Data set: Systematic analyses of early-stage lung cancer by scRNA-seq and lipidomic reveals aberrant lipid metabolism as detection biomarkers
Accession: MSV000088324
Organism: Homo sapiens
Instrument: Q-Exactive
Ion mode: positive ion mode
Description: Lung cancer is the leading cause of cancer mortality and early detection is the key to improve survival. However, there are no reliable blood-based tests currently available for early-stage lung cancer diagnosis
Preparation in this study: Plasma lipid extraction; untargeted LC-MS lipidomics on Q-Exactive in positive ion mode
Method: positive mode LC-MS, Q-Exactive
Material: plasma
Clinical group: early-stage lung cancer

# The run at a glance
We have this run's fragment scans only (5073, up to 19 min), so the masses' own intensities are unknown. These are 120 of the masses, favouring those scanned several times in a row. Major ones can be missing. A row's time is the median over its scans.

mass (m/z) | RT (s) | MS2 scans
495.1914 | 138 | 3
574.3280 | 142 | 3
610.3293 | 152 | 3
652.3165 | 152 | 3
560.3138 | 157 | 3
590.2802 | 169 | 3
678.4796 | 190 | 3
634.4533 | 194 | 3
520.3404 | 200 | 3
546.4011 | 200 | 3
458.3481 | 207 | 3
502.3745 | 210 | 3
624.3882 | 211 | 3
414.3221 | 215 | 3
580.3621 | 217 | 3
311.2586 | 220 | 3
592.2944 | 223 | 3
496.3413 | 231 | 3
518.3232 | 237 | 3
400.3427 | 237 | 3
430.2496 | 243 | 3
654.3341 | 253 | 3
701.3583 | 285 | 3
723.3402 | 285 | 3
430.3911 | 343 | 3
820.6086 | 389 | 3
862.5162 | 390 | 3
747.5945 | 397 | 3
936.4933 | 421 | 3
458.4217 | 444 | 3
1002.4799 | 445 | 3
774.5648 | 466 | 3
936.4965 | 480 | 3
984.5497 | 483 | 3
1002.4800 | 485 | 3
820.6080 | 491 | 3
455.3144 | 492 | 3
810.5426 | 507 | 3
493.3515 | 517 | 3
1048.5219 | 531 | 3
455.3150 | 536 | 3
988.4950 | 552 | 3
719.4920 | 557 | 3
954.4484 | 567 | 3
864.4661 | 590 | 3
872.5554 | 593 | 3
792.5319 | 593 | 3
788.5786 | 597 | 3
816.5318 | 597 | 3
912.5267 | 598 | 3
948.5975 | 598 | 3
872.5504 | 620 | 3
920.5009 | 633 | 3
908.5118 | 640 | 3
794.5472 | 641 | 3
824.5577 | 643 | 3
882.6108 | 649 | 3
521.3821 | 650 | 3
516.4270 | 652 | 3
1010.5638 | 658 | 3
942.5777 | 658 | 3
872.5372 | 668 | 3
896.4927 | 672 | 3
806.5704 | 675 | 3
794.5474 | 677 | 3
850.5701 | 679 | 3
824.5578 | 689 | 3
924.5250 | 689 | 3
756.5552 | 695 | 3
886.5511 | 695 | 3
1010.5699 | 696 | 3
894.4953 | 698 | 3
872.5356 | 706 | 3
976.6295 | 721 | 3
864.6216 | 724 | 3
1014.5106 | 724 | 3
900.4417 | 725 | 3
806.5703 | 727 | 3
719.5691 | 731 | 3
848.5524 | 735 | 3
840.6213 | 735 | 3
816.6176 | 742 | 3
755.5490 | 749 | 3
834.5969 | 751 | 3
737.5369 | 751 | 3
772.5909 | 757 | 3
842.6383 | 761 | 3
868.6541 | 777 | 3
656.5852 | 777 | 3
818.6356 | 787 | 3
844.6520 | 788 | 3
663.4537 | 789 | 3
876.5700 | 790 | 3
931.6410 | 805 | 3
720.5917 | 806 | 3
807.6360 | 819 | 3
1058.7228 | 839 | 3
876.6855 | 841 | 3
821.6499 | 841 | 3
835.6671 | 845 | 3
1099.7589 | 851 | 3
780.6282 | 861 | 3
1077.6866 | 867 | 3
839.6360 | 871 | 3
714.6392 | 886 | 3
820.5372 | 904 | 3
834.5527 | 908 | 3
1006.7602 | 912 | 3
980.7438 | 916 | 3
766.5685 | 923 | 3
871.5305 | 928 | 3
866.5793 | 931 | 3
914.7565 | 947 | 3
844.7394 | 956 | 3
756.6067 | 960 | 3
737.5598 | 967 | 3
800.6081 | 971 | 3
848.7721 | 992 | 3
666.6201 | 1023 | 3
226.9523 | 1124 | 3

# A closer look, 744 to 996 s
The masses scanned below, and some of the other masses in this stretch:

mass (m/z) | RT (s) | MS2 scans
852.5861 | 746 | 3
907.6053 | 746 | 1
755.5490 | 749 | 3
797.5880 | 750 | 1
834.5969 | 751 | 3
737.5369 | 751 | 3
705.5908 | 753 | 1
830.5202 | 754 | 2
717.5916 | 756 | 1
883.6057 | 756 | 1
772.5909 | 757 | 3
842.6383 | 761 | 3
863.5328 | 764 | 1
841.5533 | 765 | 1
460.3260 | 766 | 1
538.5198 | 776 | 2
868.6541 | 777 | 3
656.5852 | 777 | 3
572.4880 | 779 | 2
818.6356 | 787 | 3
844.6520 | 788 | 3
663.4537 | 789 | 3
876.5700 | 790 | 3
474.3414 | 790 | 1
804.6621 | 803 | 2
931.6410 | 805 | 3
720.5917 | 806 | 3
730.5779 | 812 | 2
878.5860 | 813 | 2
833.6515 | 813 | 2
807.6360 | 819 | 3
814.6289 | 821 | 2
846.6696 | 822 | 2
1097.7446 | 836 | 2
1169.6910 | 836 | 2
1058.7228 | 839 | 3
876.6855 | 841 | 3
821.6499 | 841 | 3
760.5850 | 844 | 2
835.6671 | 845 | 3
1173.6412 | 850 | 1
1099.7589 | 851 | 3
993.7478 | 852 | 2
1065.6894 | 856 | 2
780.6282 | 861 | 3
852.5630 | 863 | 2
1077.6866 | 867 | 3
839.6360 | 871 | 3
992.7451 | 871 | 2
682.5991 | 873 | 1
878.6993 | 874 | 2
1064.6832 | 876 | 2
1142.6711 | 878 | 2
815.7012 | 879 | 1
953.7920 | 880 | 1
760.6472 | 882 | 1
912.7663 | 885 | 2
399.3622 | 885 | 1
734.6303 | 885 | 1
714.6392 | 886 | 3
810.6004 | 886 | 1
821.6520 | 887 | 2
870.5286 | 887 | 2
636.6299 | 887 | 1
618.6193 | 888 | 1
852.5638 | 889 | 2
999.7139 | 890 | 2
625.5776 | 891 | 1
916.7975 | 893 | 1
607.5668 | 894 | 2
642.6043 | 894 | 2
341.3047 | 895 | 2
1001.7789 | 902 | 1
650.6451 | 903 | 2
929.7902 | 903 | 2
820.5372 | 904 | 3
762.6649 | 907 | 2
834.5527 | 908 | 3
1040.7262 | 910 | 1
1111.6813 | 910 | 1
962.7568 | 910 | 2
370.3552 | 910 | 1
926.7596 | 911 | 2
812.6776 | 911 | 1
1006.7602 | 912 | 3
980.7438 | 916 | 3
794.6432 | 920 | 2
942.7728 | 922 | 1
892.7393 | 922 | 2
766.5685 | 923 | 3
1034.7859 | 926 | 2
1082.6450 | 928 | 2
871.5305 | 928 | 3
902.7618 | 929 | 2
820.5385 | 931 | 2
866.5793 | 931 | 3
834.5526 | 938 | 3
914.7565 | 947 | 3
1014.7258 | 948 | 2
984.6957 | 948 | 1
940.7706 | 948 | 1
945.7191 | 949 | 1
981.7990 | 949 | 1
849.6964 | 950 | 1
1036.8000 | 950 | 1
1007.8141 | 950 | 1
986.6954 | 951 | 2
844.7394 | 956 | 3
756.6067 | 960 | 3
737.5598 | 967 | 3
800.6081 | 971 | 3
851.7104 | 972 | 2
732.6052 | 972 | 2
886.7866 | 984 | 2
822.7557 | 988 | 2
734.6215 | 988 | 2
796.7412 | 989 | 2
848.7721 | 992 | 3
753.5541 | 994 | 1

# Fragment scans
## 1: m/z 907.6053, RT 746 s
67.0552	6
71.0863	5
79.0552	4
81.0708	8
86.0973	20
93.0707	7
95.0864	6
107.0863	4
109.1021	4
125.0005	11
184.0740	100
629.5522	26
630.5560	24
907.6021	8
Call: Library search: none. No formula scored well. Fragments with one fitting formula: 95.0864 C7H11+, 93.0707 C7H9+, 86.0973 C5H12N+, 81.0708 C6H9+, 67.0552 C5H7+.

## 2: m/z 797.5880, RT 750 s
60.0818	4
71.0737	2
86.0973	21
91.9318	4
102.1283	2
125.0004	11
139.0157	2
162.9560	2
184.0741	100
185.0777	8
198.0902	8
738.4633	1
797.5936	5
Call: Best ion formula, uncertain: C45H83NO8P+.

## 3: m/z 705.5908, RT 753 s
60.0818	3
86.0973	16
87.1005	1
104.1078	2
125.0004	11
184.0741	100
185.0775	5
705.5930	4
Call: sphingomyelin; SM 34:0;O2; C39H81N2O6P; [M+H]+.
Peaks: 86.0973: C5H12N+ | 125.0004: C2H6O4P+ | 184.0741: C5H15NO4P+ | 705.5930: C39H82N2O6P+ (precursor)

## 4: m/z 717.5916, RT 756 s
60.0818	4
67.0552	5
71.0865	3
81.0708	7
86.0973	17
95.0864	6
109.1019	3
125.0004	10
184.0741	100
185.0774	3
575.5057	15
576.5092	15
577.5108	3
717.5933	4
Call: sphingomyelin; SM 35:1;O2; C40H81N2O6P; [M+H]+.
Peaks: 67.0552: C5H7+ | 81.0708: C6H9+ | 86.0973: C5H12N+ | 95.0864: C7H11+ | 125.0004: C2H6O4P+ | 184.0741: C5H15NO4P+ | 717.5933: C40H82N2O6P+ (precursor)

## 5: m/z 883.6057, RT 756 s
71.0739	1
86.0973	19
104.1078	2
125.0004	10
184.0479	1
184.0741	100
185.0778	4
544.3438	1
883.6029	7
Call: Best ion formula, uncertain: C45H89NO13P+. What was isolated is the M+1 isotope of that ion.

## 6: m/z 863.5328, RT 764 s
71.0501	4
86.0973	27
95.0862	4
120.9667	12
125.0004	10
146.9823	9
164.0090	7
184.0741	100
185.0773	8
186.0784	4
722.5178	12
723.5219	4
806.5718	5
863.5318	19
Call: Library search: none. No formula scored well. Neutral losses: C2H8NO4P to 722.5178. Fragments with one fitting formula: 86.0973 C5H12N+.

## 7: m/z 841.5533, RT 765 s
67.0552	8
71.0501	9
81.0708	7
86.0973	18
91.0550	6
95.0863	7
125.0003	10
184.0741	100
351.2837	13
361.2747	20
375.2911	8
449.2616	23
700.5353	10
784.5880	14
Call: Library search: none. No formula scored well. Fragments with one fitting formula: 95.0863 C7H11+, 91.0550 C7H7+, 86.0973 C5H12N+, 81.0708 C6H9+, 71.0501 C4H7O+, 67.0552 C5H7+.

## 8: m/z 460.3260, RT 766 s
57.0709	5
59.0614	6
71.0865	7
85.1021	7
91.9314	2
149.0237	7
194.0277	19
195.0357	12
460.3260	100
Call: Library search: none. No formula scored well. Fragments with one fitting formula: 85.1021 C6H13+, 71.0865 C5H11+, 59.0614 C2H7N2+, 57.0709 C4H9+.

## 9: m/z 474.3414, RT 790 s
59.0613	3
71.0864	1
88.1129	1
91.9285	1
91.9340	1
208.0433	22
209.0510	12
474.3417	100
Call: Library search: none. No formula scored well. Fragments with one fitting formula: 88.1129 C5H14N+, 59.0613 C2H7N2+.

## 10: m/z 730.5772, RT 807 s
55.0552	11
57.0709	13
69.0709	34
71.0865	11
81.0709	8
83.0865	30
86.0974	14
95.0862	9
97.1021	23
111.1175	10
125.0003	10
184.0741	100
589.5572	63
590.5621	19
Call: The ion is C41H81NO7P+. Class: Glycerophospholipids.
Peaks: 55.0552: C4H7+ | 57.0709: C4H9+ | 69.0709: C5H9+ | 71.0865: C5H11+ | 81.0709: C6H9+ | 83.0865: C6H11+ | 86.0974: C5H12N+ | 95.0862: C7H11+ | 97.1021: C7H13+ | 111.1175: C8H15+ | 125.0003: C2H6O4P+ | 184.0741: C5H15NO4P+ | 589.5572: C39H73O3+

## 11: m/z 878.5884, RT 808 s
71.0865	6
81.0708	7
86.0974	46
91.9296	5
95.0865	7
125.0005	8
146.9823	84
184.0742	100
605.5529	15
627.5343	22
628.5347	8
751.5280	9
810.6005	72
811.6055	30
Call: The ion is C47H86NNaO10P+. Another ion of the same compound would help confirm this.
Peaks: 71.0865: C5H11+ | 81.0708: C6H9+ | 86.0974: C5H12N+ | 95.0865: C7H11+ | 146.9823: C2H5NaO4P+

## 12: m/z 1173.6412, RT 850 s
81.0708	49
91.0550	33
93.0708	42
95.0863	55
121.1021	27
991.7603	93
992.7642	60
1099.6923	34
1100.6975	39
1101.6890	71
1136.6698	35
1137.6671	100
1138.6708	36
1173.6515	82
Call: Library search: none. No formula scored well. Neutral losses: HCl to 1137.6671. Fragments with one fitting formula: 121.1021 C9H13+, 95.0863 C7H11+, 93.0708 C7H9+, 91.0550 C7H7+, 81.0708 C6H9+. Commonly read as 91.0550 (benzyl or tropylium), though other structures fit.

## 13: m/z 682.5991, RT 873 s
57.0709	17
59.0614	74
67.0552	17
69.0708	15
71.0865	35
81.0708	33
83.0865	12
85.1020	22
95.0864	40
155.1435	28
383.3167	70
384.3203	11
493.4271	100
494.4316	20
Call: Level 3: TG 38:1 | C41H76O6 | [M+NH4]+.
Peaks: 57.0709: C4H9+ | 67.0552: C5H7+ | 69.0708: C5H9+ | 71.0865: C5H11+ | 81.0708: C6H9+ | 83.0865: C6H11+ | 85.1020: C6H13+ | 95.0864: C7H11+ | 155.1435: C10H19O+ | 383.3167: C23H43O4+ | 493.4271: C31H57O4+

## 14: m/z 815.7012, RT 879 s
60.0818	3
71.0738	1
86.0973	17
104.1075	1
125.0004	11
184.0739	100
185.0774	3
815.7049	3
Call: [M+H]+ of SM 42:1;O2, C47H95N2O6P (rule-based lipid annotation). Sum composition; the individual chains are not resolved.
Peaks: 86.0973: C5H12N+ | 125.0004: C2H6O4P+ | 184.0739: C5H15NO4P+ | 815.7049: C47H96N2O6P+ (precursor)

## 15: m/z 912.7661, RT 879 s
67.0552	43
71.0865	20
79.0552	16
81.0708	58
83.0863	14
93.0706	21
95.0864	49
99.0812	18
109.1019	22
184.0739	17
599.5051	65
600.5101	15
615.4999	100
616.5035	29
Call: Best ion formula, uncertain: C57H102NO7+.
Peaks: 67.0552: C5H7+ | 71.0865: C5H11+ | 79.0552: C6H7+ | 81.0708: C6H9+ | 83.0863: C6H11+ | 93.0706: C7H9+ | 95.0864: C7H11+ | 99.0812: C6H11O+ | 109.1019: C8H13+ | 599.5051: C39H67O4+ | 615.4999: C39H67O5+

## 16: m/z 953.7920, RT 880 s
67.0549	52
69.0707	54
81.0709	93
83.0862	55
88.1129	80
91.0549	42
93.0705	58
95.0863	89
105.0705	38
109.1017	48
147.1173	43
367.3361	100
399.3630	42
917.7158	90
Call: The ion is C59H105N2O7+. Another ion of the same compound would help confirm this.
Peaks: 67.0549: C5H7+ | 69.0707: C5H9+ | 81.0709: C6H9+ | 83.0862: C6H11+ | 88.1129: C5H14N+ | 91.0549: C7H7+ | 93.0705: C7H9+ | 95.0863: C7H11+ | 105.0705: C8H9+ | 109.1017: C8H13+ | 147.1173: C11H15+

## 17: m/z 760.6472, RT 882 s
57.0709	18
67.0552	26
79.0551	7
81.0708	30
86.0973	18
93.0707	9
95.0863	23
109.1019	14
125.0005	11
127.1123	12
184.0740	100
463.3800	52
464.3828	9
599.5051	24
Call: Precursor ion composition C47H86NO6+; no structure assigned.
Peaks: 57.0709: C4H9+ | 67.0552: C5H7+ | 79.0551: C6H7+ | 81.0708: C6H9+ | 86.0973: C5H12N+ | 93.0707: C7H9+ | 95.0863: C7H11+ | 109.1019: C8H13+ | 127.1123: C8H15O+ | 463.3800: C29H51O4+ | 599.5051: C39H67O4+

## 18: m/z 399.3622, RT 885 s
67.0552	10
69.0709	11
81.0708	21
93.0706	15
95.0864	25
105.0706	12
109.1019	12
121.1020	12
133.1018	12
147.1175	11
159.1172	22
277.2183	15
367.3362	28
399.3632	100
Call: The ion is C28H47O+. Class: Steroids and steroid derivatives. May be an in-source fragment.
Peaks: 67.0552: C5H7+ | 69.0709: C5H9+ | 81.0708: C6H9+ | 93.0706: C7H9+ | 95.0864: C7H11+ | 105.0706: C8H9+ | 109.1019: C8H13+ | 121.1020: C9H13+ | 133.1018: C10H13+ | 147.1175: C11H15+ | 159.1172: C12H15+ | 367.3362: C27H43+ loss of CH4O | 399.3632: C28H47O+ (precursor)

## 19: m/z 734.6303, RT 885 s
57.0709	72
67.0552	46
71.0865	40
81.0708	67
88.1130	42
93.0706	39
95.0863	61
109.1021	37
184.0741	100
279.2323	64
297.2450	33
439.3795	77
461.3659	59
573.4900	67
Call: Level 4: C45H84NO6+.
Peaks: 57.0709: C4H9+ | 67.0552: C5H7+ | 71.0865: C5H11+ | 81.0708: C6H9+ | 93.0706: C7H9+ | 95.0863: C7H11+ | 109.1021: C8H13+ | 279.2323: C18H31O2+ | 297.2450: C18H33O3+ | 439.3795: C27H51O4+ | 461.3659: C29H49O4+ | 573.4900: C37H65O4+

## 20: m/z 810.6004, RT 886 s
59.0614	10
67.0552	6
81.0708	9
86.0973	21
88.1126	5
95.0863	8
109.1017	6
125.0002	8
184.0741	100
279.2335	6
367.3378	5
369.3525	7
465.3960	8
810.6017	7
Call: Likely the lipid PC 38:4 (C46H84NO8P, [M+H]+).
Peaks: 67.0552: C5H7+ | 81.0708: C6H9+ | 86.0973: C5H12N+ | 88.1126: C5H14N+ | 95.0863: C7H11+ | 109.1017: C8H13+ | 125.0002: C2H6O4P+ | 184.0741: C5H15NO4P+ | 279.2335: C18H31O2+ | 367.3378: C27H43+ | 369.3525: C27H45+ | 465.3960: C29H53O4+ | 810.6017: C46H85NO8P+ (precursor)

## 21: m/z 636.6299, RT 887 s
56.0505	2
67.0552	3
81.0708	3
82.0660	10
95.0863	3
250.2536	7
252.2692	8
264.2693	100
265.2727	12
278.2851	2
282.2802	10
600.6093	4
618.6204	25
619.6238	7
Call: The fragments point to ceramide: Cer 18:1;O2/23:0, C41H81NO3, [M+H]+.
Peaks: 82.0660: C5H8N+ | 250.2536: C17H32N+ | 252.2692: C17H34N+ | 264.2693: C18H34N+ | 282.2802: C18H36NO+ | 600.6093: C41H78NO+ loss of 2 H2O | 618.6204: C41H80NO2+ loss of H2O

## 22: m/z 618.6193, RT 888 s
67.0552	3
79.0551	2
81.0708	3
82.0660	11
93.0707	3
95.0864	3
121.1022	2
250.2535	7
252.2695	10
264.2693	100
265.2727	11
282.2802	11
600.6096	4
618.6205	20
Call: Comes out with scan 21, and together they fit one molecule, C41H81NO3, as [M+H]+ there and [M+H-H2O]+ here. That would make the ion C41H80NO2+.
Peaks: 82.0660: C5H8N+ | 250.2535: C17H32N+ | 252.2695: C17H34N+ | 264.2693: C18H34N+ | 282.2802: C18H36NO+ | 600.6096: C41H78NO+ loss of H2O | 618.6205: C41H80NO2+ (precursor)

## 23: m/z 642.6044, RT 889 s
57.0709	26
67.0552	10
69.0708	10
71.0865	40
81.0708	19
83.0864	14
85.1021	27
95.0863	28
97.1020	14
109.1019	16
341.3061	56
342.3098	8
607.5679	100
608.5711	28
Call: The fragments point to diacylglycerol: DG 18:0_18:0, C39H76O5, [M+NH4]+.
Peaks: 57.0709: C4H9+ | 67.0552: C5H7+ | 69.0708: C5H9+ | 71.0865: C5H11+ | 81.0708: C6H9+ | 83.0864: C6H11+ | 85.1021: C6H13+ | 95.0863: C7H11+ | 97.1020: C7H13+ | 109.1019: C8H13+ | 341.3061: C21H41O3+ | 607.5679: C39H75O4+ loss of H2O + NH3

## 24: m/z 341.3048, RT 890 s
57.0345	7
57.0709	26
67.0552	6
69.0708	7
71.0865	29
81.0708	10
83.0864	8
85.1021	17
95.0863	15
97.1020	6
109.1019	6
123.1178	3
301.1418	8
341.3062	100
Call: The ion is C21H41O3+. Class: Glycerolipids. May be an in-source fragment.
Peaks: 57.0345: C3H5O+ | 57.0709: C4H9+ | 67.0552: C5H7+ | 69.0708: C5H9+ | 71.0865: C5H11+ | 81.0708: C6H9+ | 83.0864: C6H11+ | 85.1021: C6H13+ | 95.0863: C7H11+ | 97.1020: C7H13+ | 109.1019: C8H13+ | 123.1178: C9H15+ | 341.3062: C21H41O3+ (precursor)

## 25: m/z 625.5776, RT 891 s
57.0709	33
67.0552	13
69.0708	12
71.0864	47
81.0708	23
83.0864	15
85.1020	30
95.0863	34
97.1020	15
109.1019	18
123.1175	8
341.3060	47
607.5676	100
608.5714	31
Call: Comes out with scan 23, and the two masses fit one molecule, C39H76O5, as [M+NH4]+ there and [M+H]+ here. [M+H]+ of C39H76O5. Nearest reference: DG 18:0_18:0; the fit is partial. Branching and the place of the chain on the backbone are not determined. Belongs to diacylglycerol.
Peaks: 57.0709: C4H9+ | 67.0552: C5H7+ | 69.0708: C5H9+ | 71.0864: C5H11+ | 81.0708: C6H9+ | 83.0864: C6H11+ | 85.1020: C6H13+ | 95.0863: C7H11+ | 97.1020: C7H13+ | 109.1019: C8H13+ | 123.1175: C9H15+ | 341.3060: C21H41O3+ | 607.5676: C39H75O4+ loss of H2O

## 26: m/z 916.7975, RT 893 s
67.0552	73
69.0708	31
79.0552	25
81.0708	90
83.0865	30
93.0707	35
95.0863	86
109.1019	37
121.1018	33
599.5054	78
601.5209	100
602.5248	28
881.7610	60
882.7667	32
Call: The ion is C57H106NO7+. Class: Glycerolipids.
Peaks: 67.0552: C5H7+ | 69.0708: C5H9+ | 79.0552: C6H7+ | 81.0708: C6H9+ | 83.0865: C6H11+ | 93.0707: C7H9+ | 95.0863: C7H11+ | 109.1019: C8H13+ | 121.1018: C9H13+ | 599.5054: C39H67O4+ | 601.5209: C39H69O4+ | 881.7610: C57H101O6+ loss of H2O + NH3 | 882.7667: C56H100NO6+

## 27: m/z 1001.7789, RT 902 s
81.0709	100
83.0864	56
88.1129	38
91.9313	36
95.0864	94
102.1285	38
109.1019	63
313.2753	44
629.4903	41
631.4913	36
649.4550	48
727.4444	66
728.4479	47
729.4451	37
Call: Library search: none. No formula scored well. Fragments with one fitting formula: 109.1019 C8H13+, 102.1285 C6H16N+, 95.0864 C7H11+, 88.1129 C5H14N+, 83.0864 C6H11+, 81.0709 C6H9+.

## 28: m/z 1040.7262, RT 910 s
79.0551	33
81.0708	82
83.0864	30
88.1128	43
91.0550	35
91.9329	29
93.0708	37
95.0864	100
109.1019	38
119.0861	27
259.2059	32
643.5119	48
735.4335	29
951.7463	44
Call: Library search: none. No formula scored well. Fragments with one fitting formula: 119.0861 C9H11+, 109.1019 C8H13+, 95.0864 C7H11+, 93.0708 C7H9+, 91.0550 C7H7+, 88.1128 C5H14N+, 83.0864 C6H11+, 81.0708 C6H9+, 79.0551 C6H7+. Commonly read as 91.0550 (benzyl or tropylium), though other structures fit.

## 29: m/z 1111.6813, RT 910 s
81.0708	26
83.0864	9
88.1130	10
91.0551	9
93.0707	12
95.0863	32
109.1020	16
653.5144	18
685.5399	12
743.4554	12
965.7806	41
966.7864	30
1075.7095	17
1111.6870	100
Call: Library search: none. No formula scored well. Neutral losses: HCl to 1075.7095. Fragments with one fitting formula: 109.1020 C8H13+, 95.0863 C7H11+, 93.0707 C7H9+, 91.0551 C7H7+, 88.1130 C5H14N+, 83.0864 C6H11+, 81.0708 C6H9+. Commonly read as 91.0551 (benzyl or tropylium), though other structures fit.

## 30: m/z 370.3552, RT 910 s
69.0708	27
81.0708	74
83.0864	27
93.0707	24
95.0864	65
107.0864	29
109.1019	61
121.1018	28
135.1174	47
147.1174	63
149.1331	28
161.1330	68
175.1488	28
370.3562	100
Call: The ion is C27H45+. Class: Steroids and steroid derivatives. What was isolated is the M+1 isotope of that ion.

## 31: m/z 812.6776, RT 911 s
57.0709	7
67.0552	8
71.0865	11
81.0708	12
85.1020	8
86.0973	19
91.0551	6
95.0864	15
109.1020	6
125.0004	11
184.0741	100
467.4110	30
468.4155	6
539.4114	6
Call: Precursor ion composition C51H90NO6+; no structure assigned.
Peaks: 57.0709: C4H9+ | 67.0552: C5H7+ | 71.0865: C5H11+ | 81.0708: C6H9+ | 85.1020: C6H13+ | 86.0973: C5H12N+ | 91.0551: C7H7+ | 95.0864: C7H11+ | 109.1020: C8H13+ | 467.4110: C29H55O4+ | 539.4114: C35H55O4+

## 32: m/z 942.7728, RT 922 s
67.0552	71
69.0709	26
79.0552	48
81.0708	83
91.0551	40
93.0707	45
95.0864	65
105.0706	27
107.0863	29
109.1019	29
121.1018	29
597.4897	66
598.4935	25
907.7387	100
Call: The ion is C56H105NNaO8+. Another ion of the same compound would help confirm this.
Peaks: 67.0552: C5H7+ | 69.0709: C5H9+ | 79.0552: C6H7+ | 81.0708: C6H9+ | 91.0551: C7H7+ | 93.0707: C7H9+ | 95.0864: C7H11+ | 105.0706: C8H9+ | 107.0863: C8H11+ | 109.1019: C8H13+ | 121.1018: C9H13+ | 597.4897: C37H66NaO4+

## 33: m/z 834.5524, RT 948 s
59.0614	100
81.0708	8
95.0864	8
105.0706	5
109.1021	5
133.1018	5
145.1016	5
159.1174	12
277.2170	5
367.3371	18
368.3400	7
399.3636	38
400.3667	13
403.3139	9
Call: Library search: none. No formula scored well. Fragments with one fitting formula: 159.1174 C12H15+, 133.1018 C10H13+, 109.1021 C8H13+, 105.0706 C8H9+, 95.0864 C7H11+, 81.0708 C6H9+, 59.0614 C2H7N2+.

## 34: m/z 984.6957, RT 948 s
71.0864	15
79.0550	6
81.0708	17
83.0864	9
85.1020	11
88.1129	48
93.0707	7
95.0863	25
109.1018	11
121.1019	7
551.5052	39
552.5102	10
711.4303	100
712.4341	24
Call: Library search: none. No formula scored well. Fragments with one fitting formula: 121.1019 C9H13+, 109.1018 C8H13+, 95.0863 C7H11+, 93.0707 C7H9+, 88.1129 C5H14N+, 85.1020 C6H13+, 83.0864 C6H11+, 81.0708 C6H9+, 79.0550 C6H7+, 71.0864 C5H11+.

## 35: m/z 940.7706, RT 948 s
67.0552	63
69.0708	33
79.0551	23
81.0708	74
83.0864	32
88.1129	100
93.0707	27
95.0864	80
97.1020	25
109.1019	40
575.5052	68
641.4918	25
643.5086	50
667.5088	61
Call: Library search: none. No formula scored well. Fragments with one fitting formula: 109.1019 C8H13+, 97.1020 C7H13+, 95.0864 C7H11+, 93.0707 C7H9+, 88.1129 C5H14N+, 83.0864 C6H11+, 81.0708 C6H9+, 79.0551 C6H7+, 69.0708 C5H9+, 67.0552 C5H7+.

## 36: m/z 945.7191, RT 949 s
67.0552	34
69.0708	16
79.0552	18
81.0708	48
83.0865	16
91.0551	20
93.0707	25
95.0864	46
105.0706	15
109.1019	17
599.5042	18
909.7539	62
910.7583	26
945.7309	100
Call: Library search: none. No formula scored well. Fragments with one fitting formula: 109.1019 C8H13+, 105.0706 C8H9+, 95.0864 C7H11+, 93.0707 C7H9+, 91.0551 C7H7+, 83.0865 C6H11+, 81.0708 C6H9+, 79.0552 C6H7+, 69.0708 C5H9+, 67.0552 C5H7+. Commonly read as 91.0551 (benzyl or tropylium), though other structures fit.

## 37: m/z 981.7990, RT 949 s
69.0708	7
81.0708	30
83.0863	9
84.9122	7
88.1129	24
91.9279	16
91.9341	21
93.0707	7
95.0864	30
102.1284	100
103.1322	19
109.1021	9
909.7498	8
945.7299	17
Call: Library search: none. No formula scored well. Fragments with one fitting formula: 109.1021 C8H13+, 102.1284 C6H16N+, 95.0864 C7H11+, 93.0707 C7H9+, 88.1129 C5H14N+, 83.0863 C6H11+, 81.0708 C6H9+, 69.0708 C5H9+.

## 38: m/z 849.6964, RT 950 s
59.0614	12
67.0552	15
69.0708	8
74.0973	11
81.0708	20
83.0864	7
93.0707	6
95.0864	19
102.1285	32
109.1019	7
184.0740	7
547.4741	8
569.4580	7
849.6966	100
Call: The ion is C53H94NaO6+. Class: Glycerolipids.
Peaks: 67.0552: C5H7+ | 69.0708: C5H9+ | 81.0708: C6H9+ | 83.0864: C6H11+ | 93.0707: C7H9+ | 95.0864: C7H11+ | 109.1019: C8H13+ | 849.6966: C53H94NaO6+ (precursor)

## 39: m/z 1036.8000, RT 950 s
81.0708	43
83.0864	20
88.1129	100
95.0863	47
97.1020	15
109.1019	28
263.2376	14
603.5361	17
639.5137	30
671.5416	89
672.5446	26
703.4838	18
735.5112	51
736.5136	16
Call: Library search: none. No formula scored well. Fragments with one fitting formula: 109.1019 C8H13+, 97.1020 C7H13+, 95.0863 C7H11+, 88.1129 C5H14N+, 83.0864 C6H11+, 81.0708 C6H9+.

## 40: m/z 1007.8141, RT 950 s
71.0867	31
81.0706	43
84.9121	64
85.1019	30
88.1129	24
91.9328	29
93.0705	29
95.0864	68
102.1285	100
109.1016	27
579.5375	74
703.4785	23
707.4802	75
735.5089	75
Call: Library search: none. No formula scored well. Fragments with one fitting formula: 109.1016 C8H13+, 102.1285 C6H16N+, 95.0864 C7H11+, 93.0705 C7H9+, 88.1129 C5H14N+, 85.1019 C6H13+, 81.0706 C6H9+, 71.0867 C5H11+.

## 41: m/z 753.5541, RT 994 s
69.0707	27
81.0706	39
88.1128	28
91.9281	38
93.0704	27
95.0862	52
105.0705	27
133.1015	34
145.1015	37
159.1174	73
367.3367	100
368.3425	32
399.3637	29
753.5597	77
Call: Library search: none. No formula scored well. Fragments with one fitting formula: 159.1174 C12H15+, 133.1015 C10H13+, 105.0705 C8H9+, 95.0862 C7H11+, 93.0704 C7H9+, 88.1128 C5H14N+, 81.0706 C6H9+, 69.0707 C5H9+.

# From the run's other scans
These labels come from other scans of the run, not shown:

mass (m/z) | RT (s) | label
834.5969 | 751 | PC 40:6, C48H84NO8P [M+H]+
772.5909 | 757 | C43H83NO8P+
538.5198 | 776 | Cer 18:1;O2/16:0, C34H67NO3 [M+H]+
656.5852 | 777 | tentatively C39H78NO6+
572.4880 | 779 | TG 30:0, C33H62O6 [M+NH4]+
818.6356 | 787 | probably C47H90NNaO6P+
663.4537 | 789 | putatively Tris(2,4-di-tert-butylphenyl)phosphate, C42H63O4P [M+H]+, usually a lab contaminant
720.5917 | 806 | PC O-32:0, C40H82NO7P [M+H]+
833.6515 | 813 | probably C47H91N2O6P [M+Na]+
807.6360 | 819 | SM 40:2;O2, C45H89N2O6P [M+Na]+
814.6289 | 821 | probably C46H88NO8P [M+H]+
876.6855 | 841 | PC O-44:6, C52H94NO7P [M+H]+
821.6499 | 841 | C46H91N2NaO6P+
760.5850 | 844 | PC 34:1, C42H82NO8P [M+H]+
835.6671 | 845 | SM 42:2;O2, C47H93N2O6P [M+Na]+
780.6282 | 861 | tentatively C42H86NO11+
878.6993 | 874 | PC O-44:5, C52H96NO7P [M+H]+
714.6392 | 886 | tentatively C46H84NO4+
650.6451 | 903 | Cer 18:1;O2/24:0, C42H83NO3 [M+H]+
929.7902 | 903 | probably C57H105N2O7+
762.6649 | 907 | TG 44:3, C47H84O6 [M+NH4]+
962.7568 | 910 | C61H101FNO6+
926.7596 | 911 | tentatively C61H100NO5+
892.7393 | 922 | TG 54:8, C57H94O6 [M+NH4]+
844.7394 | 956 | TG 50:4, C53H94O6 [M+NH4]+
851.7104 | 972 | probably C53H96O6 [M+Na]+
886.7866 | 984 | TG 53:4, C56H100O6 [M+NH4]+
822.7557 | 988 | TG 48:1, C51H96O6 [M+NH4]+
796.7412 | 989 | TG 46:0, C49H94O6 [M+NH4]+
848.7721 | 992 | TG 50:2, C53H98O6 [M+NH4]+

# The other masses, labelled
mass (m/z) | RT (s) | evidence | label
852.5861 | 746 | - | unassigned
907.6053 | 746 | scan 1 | unassigned
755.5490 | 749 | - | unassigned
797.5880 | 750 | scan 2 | perhaps an isotope peak of C45H83NO8P+
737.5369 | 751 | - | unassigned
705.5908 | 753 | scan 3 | SM 34:0;O2, C39H81N2O6P [M+H]+
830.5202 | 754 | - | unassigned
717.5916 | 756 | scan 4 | SM 35:1;O2, C40H81N2O6P [M+H]+
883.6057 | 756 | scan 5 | perhaps an isotope peak of C45H89NO13P+
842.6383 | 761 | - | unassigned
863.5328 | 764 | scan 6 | unassigned
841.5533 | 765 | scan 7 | unassigned
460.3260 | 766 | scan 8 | unassigned
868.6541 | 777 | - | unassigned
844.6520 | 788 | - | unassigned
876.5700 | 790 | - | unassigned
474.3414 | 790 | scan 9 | unassigned
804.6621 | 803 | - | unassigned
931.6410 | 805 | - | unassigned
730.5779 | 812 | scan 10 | C41H81NO7P+
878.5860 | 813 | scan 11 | probably C47H86NNaO10P+
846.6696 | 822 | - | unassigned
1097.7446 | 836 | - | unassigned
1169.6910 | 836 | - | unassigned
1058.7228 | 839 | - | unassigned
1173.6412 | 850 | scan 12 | unassigned
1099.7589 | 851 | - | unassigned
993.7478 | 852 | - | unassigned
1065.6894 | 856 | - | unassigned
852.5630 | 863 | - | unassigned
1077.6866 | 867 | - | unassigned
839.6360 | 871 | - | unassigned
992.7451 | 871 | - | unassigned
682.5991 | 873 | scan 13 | TG 38:1, C41H76O6 [M+NH4]+
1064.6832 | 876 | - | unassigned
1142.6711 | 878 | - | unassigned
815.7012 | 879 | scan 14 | SM 42:1;O2, C47H95N2O6P [M+H]+
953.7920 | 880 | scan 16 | probably C59H105N2O7+
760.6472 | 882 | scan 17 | C47H86NO6+
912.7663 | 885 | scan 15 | tentatively C57H102NO7+
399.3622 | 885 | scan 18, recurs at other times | C28H47O+ (perhaps background, or a peak's tail)
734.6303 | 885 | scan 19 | C45H84NO6+
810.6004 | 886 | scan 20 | likely PC 38:4, C46H84NO8P [M+H]+
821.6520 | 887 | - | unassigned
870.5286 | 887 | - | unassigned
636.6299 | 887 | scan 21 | Cer 18:1;O2/23:0, C41H81NO3 [M+H]+
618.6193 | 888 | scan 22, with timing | probably [M+H-H2O]+ of the molecule that gives 636.6299 (Cer 18:1;O2/23:0)
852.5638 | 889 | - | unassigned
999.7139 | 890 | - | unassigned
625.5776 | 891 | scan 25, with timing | probably [M+H]+ of the molecule that gives 642.6043 (DG 18:0_18:0)
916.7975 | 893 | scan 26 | C57H106NO7+
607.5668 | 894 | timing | probably [M+H-H2O]+ of the molecule that gives 642.6043 (DG 18:0_18:0)
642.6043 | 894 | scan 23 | DG 18:0_18:0, C39H76O5 [M+NH4]+
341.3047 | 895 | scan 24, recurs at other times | C21H41O3+ (perhaps background, or a peak's tail)
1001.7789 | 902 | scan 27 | unassigned
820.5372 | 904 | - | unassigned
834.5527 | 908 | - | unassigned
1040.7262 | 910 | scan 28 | unassigned
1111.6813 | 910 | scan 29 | unassigned
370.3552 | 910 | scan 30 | perhaps an isotope peak of C27H45+
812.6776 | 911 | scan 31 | C51H90NO6+
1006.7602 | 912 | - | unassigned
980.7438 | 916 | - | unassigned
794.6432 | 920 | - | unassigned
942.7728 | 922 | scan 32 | probably C56H105NNaO8+
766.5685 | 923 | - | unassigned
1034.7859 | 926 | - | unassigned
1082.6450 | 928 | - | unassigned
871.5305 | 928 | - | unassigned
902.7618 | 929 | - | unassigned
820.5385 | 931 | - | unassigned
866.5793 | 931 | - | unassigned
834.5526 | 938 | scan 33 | unassigned
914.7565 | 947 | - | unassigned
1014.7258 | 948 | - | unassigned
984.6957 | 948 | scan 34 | unassigned
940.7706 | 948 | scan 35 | unassigned
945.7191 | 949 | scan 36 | unassigned
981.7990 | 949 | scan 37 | unassigned
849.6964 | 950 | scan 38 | C53H94NaO6+
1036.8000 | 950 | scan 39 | unassigned
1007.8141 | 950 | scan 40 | unassigned
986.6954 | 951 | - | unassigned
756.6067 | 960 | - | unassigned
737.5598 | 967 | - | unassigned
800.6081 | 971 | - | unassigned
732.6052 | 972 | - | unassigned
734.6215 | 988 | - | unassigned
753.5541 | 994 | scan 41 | unassigned

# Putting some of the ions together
- At 887 s, 2 masses probably come from one molecule, Cer 18:1;O2/23:0 (C41H81NO3): 636.6299 [M+H]+ and 618.6193 [M+H-H2O]+.
- At 894 s, 3 masses probably come from one molecule, DG 18:0_18:0 (C39H76O5): 642.6043 [M+NH4]+, 625.5776 [M+H]+ and 607.5668 [M+H-H2O]+.